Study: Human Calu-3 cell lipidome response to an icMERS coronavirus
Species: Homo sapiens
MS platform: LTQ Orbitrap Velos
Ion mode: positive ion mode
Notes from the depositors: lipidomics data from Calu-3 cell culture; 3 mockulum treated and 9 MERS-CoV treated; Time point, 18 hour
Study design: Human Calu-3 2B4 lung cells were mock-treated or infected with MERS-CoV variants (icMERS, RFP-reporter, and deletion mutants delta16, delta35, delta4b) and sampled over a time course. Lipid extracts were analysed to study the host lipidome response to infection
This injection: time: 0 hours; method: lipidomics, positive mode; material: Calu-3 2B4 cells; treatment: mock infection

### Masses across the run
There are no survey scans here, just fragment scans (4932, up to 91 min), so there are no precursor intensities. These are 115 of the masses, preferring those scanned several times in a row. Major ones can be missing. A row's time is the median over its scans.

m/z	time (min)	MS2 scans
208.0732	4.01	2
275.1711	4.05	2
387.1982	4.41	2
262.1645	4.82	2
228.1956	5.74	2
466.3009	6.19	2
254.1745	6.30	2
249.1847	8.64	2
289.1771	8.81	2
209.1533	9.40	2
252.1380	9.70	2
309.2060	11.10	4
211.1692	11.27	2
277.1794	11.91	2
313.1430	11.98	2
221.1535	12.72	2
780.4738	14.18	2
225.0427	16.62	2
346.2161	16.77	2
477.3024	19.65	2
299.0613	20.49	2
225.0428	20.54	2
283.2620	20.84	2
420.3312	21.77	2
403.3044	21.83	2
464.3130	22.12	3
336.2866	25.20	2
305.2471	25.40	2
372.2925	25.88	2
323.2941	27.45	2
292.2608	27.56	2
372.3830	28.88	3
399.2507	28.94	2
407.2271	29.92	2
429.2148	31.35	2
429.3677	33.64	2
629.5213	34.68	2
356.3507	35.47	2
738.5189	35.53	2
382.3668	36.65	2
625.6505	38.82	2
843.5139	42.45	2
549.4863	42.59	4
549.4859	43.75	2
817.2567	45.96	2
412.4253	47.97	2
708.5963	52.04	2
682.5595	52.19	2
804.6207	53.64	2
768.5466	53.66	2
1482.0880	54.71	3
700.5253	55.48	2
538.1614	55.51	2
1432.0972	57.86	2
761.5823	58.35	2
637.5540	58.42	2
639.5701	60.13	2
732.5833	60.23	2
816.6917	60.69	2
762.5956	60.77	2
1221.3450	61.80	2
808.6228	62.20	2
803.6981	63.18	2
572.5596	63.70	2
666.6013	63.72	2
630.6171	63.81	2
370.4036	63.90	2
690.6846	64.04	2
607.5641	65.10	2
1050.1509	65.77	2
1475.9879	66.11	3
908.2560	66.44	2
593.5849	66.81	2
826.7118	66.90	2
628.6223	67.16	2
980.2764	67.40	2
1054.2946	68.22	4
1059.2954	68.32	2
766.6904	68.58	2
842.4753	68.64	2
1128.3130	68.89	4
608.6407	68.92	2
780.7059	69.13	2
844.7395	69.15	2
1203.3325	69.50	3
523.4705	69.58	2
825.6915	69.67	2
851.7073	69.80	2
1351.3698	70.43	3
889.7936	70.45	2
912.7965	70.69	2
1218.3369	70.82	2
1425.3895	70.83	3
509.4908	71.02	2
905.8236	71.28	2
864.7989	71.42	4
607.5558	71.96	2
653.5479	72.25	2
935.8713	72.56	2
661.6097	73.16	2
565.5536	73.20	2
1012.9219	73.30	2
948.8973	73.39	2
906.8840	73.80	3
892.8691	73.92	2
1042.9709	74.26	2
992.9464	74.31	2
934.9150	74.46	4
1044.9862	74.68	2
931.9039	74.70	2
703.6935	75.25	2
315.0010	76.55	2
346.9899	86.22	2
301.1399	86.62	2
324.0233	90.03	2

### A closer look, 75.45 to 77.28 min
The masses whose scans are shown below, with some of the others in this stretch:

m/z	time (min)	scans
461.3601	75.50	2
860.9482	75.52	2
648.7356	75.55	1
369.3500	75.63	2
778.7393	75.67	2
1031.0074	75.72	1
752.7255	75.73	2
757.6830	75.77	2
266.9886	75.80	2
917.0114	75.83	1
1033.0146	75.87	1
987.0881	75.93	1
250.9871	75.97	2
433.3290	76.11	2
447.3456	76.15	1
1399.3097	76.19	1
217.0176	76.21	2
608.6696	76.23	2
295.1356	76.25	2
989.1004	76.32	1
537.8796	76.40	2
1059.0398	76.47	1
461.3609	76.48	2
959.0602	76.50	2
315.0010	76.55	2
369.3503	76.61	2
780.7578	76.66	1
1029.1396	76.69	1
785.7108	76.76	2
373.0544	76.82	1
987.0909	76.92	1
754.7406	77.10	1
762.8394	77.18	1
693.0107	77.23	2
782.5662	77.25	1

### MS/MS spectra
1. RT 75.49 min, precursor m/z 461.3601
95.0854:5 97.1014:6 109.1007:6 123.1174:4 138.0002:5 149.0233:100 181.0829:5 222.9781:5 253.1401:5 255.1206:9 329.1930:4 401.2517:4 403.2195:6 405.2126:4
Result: C29H49O4+; most likely C29H48O4 as [M+H]+. No structure assigned. Likely class: Benzene and substituted derivatives.
Structure candidates for C29H48O4 [M+H]+, most likely first:
1-O-decyl 2-O-undecyl benzene-1,2-dicarboxylate, CCCCCCCCCCCOC(=O)c1ccccc1C(=O)OCCCCCCCCCC 0.13
2-henicosoxycarbonylbenzoic acid, CCCCCCCCCCCCCCCCCCCCCOC(=O)c1ccccc1C(=O)O 0.07
none of these 0.80
Fragment ions:
149.0233 C8H5O3+
123.1174 C9H15+
109.1007 C8H13+
97.1014 C7H13+
95.0854 C7H11+

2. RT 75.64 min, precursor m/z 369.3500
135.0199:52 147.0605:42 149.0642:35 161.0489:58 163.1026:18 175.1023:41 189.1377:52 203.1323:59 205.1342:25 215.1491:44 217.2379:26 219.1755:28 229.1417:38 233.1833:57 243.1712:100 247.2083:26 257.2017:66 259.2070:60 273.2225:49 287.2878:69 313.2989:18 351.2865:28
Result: Composition C27H45+; not identified further. This scan alone may not settle the call. Much of the strong signal is not assigned to this ion.

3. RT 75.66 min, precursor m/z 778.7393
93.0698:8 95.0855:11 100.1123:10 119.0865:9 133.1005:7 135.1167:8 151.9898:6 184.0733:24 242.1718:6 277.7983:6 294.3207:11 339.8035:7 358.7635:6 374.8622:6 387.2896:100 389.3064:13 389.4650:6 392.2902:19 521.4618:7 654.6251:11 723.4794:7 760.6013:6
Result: Fragments with one fitting formula: 135.1167 C10H15+, 133.1005 C10H13+, 119.0865 C9H11+, 100.1123 C6H14N+, 95.0855 C7H11+, 93.0698 C7H9+.

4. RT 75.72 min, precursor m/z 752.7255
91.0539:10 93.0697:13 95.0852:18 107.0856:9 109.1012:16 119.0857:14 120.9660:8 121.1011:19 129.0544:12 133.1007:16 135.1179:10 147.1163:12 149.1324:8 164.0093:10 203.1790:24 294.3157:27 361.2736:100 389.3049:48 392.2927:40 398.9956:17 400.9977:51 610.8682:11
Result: Best ion formula, uncertain: C51H94NO2+. This scan alone may not settle the call.

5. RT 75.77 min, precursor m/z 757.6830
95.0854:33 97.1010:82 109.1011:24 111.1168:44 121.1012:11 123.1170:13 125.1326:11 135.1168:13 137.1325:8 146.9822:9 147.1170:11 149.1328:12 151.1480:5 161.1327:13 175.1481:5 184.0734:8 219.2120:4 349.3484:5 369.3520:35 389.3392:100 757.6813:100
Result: Likely the lipid CE 24:1 (C51H90O2, [M+Na]+).
Fragment ions:
757.6813 C51H90NaO2+ (precursor)
389.3392 C24H46NaO2+
369.3520 C27H45+
349.3484 C24H45O+
219.2120 C16H27+
175.1481 C13H19+
161.1327 C12H17+
151.1480 C11H19+
149.1328 C11H17+
147.1170 C11H15+
137.1325 C10H17+
135.1168 C10H15+
125.1326 C9H17+
123.1170 C9H15+
121.1012 C9H13+
111.1168 C8H15+
109.1011 C8H13+
97.1010 C7H13+
95.0854 C7H11+

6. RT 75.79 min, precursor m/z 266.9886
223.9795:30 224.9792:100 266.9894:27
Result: Likely inorganic or metal-containing ion.

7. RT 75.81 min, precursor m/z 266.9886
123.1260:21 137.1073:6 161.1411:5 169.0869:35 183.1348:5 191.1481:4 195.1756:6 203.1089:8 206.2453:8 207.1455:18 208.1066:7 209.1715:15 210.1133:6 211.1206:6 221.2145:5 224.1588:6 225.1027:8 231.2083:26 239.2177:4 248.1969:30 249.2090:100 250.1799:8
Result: Likely inorganic or metal-containing ion. This scan alone may not settle the call.

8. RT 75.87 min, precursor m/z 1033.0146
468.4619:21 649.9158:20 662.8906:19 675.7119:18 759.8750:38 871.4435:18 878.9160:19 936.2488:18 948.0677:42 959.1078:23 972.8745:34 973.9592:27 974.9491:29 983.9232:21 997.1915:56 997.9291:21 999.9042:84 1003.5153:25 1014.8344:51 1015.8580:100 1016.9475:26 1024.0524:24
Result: Best ion formula, uncertain: C67H132NO5+. The selected precursor is its M+2 isotope peak.

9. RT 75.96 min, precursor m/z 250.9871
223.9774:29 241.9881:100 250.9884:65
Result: Likely inorganic or metal-containing ion.

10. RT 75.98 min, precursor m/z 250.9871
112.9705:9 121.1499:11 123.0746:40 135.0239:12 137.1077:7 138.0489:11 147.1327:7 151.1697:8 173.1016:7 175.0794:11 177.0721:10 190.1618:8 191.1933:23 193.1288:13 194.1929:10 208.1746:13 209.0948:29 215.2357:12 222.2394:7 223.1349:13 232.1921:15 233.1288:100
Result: Likely inorganic or metal-containing ion. This scan alone may not settle the call.

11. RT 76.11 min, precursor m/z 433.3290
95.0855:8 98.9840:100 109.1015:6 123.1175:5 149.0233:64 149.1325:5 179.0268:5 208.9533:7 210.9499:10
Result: Best ion formula, uncertain: C27H45O4+.

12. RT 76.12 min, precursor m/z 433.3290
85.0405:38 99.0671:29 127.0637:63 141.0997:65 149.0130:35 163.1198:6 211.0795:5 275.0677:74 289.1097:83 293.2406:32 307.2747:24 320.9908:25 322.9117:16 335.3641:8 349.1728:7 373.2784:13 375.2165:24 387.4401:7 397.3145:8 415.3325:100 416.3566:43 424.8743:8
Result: Best ion formula, uncertain: C27H45O4+. This scan alone may not settle the call. Much of the strong signal is not assigned to this ion.

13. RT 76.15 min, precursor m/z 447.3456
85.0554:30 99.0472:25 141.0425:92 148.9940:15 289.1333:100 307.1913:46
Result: Best ion formula, uncertain: C28H47O4+. This scan alone may not settle the call. Much of the strong signal is not assigned to this ion.

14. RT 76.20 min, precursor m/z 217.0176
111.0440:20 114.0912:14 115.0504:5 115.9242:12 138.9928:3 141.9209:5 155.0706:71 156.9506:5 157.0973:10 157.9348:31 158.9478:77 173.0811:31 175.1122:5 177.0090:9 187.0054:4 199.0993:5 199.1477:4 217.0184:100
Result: No confident match or formula.

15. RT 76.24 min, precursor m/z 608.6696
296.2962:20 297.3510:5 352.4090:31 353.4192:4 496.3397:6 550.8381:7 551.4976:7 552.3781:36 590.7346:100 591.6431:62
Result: Best ion formula, uncertain: C41H86NO+. This scan alone may not settle the call.

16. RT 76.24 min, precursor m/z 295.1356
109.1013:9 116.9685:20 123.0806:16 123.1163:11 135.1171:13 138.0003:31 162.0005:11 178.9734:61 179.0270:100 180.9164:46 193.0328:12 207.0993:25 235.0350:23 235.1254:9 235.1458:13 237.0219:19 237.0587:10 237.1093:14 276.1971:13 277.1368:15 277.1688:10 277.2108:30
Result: Fragments with one fitting formula: 135.1171 C10H15+, 123.1163 C9H15+, 109.1013 C8H13+.

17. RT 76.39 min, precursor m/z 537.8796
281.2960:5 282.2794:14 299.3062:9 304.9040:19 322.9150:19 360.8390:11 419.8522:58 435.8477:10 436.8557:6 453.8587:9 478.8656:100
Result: Likely inorganic or metal-containing ion.

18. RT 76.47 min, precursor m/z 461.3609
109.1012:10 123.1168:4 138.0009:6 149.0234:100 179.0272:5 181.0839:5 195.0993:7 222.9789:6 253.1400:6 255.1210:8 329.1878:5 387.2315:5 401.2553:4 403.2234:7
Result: Best ion formula, uncertain: C29H49O4+. This scan alone may not settle the call.
Fragment ions:
149.0234 C8H5O3+
123.1168 C9H15+
109.1012 C8H13+

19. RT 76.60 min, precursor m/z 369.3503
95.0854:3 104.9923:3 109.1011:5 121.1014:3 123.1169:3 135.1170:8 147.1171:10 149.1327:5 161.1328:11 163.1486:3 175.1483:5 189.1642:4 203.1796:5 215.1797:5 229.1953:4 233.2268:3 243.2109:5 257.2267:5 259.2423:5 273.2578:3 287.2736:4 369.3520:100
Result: Composition C27H45+; not identified further. Likely class: Steroids and steroid derivatives.
Fragment ions:
369.3520 C27H45+ (precursor)
287.2736 C21H35+ (loss of C6H10)
273.2578 C20H33+ (loss of C7H12)
259.2423 C19H31+ (loss of C8H14)
257.2267 C19H29+ (loss of C8H16)
243.2109 C18H27+ (loss of C9H18)
233.2268 C17H29+ (loss of C10H16)
229.1953 C17H25+ (loss of C10H20)
215.1797 C16H23+ (loss of C11H22)
203.1796 C15H23+ (loss of C12H22)
189.1642 C14H21+ (loss of C13H24)
175.1483 C13H19+ (loss of C14H26)
163.1486 C12H19+
161.1328 C12H17+
149.1327 C11H17+
147.1171 C11H15+
135.1170 C10H15+
123.1169 C9H15+
121.1014 C9H13+
109.1011 C8H13+
95.0854 C7H11+

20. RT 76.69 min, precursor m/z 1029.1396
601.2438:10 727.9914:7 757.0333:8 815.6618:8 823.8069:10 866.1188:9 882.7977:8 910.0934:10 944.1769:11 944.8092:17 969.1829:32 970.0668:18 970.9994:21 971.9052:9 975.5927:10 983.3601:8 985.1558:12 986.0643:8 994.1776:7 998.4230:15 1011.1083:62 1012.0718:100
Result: Mass differences fit CO2 to 985.1558, C3H9N to 970.0668.

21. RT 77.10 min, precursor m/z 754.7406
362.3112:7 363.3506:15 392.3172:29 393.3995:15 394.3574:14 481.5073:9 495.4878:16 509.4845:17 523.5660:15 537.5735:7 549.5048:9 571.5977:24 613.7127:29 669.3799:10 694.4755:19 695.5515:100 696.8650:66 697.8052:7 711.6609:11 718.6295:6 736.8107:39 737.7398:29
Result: Best ion formula, uncertain: C51H96NO2+. Much of the strong signal is not assigned to this ion.

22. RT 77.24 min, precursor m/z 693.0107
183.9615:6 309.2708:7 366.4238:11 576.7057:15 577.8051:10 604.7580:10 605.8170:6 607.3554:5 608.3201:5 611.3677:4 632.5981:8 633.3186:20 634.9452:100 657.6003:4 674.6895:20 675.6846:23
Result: Likely inorganic or metal-containing ion.

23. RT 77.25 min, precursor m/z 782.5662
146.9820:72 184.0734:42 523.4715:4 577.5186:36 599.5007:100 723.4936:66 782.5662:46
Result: [M+Na]+ of PC 34:1, C42H82NO8P.
Fragment ions:
782.5662 C42H82NNaO8P+ (precursor)
723.4936 C39H73NaO8P+ (loss of C3H9N)
146.9820 C2H5NaO4P+

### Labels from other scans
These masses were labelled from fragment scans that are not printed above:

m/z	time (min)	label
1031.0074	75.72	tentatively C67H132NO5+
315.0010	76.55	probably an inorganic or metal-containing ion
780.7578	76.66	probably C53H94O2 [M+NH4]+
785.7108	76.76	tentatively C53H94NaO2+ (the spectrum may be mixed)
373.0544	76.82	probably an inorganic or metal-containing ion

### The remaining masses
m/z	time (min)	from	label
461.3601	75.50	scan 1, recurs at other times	probably C29H48O4 [M+H]+ (perhaps background, or a peak's tail)
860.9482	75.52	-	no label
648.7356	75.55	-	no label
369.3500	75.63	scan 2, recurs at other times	probably C27H45+ (the spectrum may be mixed) (perhaps background, or a peak's tail)
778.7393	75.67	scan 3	no label
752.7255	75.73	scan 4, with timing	probably [M+NH4]+ of the molecule that gives 757.6830 (likely CE 24:1)
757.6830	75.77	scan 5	likely CE 24:1, C51H90O2 [M+Na]+
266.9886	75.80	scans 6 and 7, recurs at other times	probably an inorganic or metal-containing ion (perhaps background, or a peak's tail)
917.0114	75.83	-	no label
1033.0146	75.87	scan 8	perhaps an isotope peak of C67H132NO5+
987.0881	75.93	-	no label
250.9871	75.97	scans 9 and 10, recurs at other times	probably an inorganic or metal-containing ion (perhaps background, or a peak's tail)
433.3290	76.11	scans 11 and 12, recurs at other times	tentatively C27H45O4+ (perhaps background, or a peak's tail)
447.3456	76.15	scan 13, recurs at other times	tentatively C28H47O4+ (the spectrum may be mixed) (perhaps background, or a peak's tail)
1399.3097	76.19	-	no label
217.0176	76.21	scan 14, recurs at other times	no label (perhaps background, or a peak's tail)
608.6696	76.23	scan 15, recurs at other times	tentatively C41H86NO+ (perhaps background, or a peak's tail)
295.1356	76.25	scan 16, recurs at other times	no label (perhaps background, or a peak's tail)
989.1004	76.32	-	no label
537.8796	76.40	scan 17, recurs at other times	probably an inorganic or metal-containing ion (perhaps background, or a peak's tail)
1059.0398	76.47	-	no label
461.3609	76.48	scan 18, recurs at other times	tentatively C29H49O4+ (perhaps background, or a peak's tail)
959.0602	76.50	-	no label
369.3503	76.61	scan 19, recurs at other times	C27H45+ (perhaps background, or a peak's tail)
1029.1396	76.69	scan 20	no label
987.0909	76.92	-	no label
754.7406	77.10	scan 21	tentatively C51H96NO2+ (the spectrum may be mixed)
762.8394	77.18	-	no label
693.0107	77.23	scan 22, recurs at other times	probably an inorganic or metal-containing ion (perhaps background, or a peak's tail)
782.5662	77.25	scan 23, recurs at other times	PC 34:1, C42H82NO8P [M+Na]+ (perhaps background, or a peak's tail)

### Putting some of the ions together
- At 75.77 min, 2 masses probably come from one molecule, likely CE 24:1 (C51H90O2): 757.6830 [M+Na]+ and 752.7255 [M+NH4]+.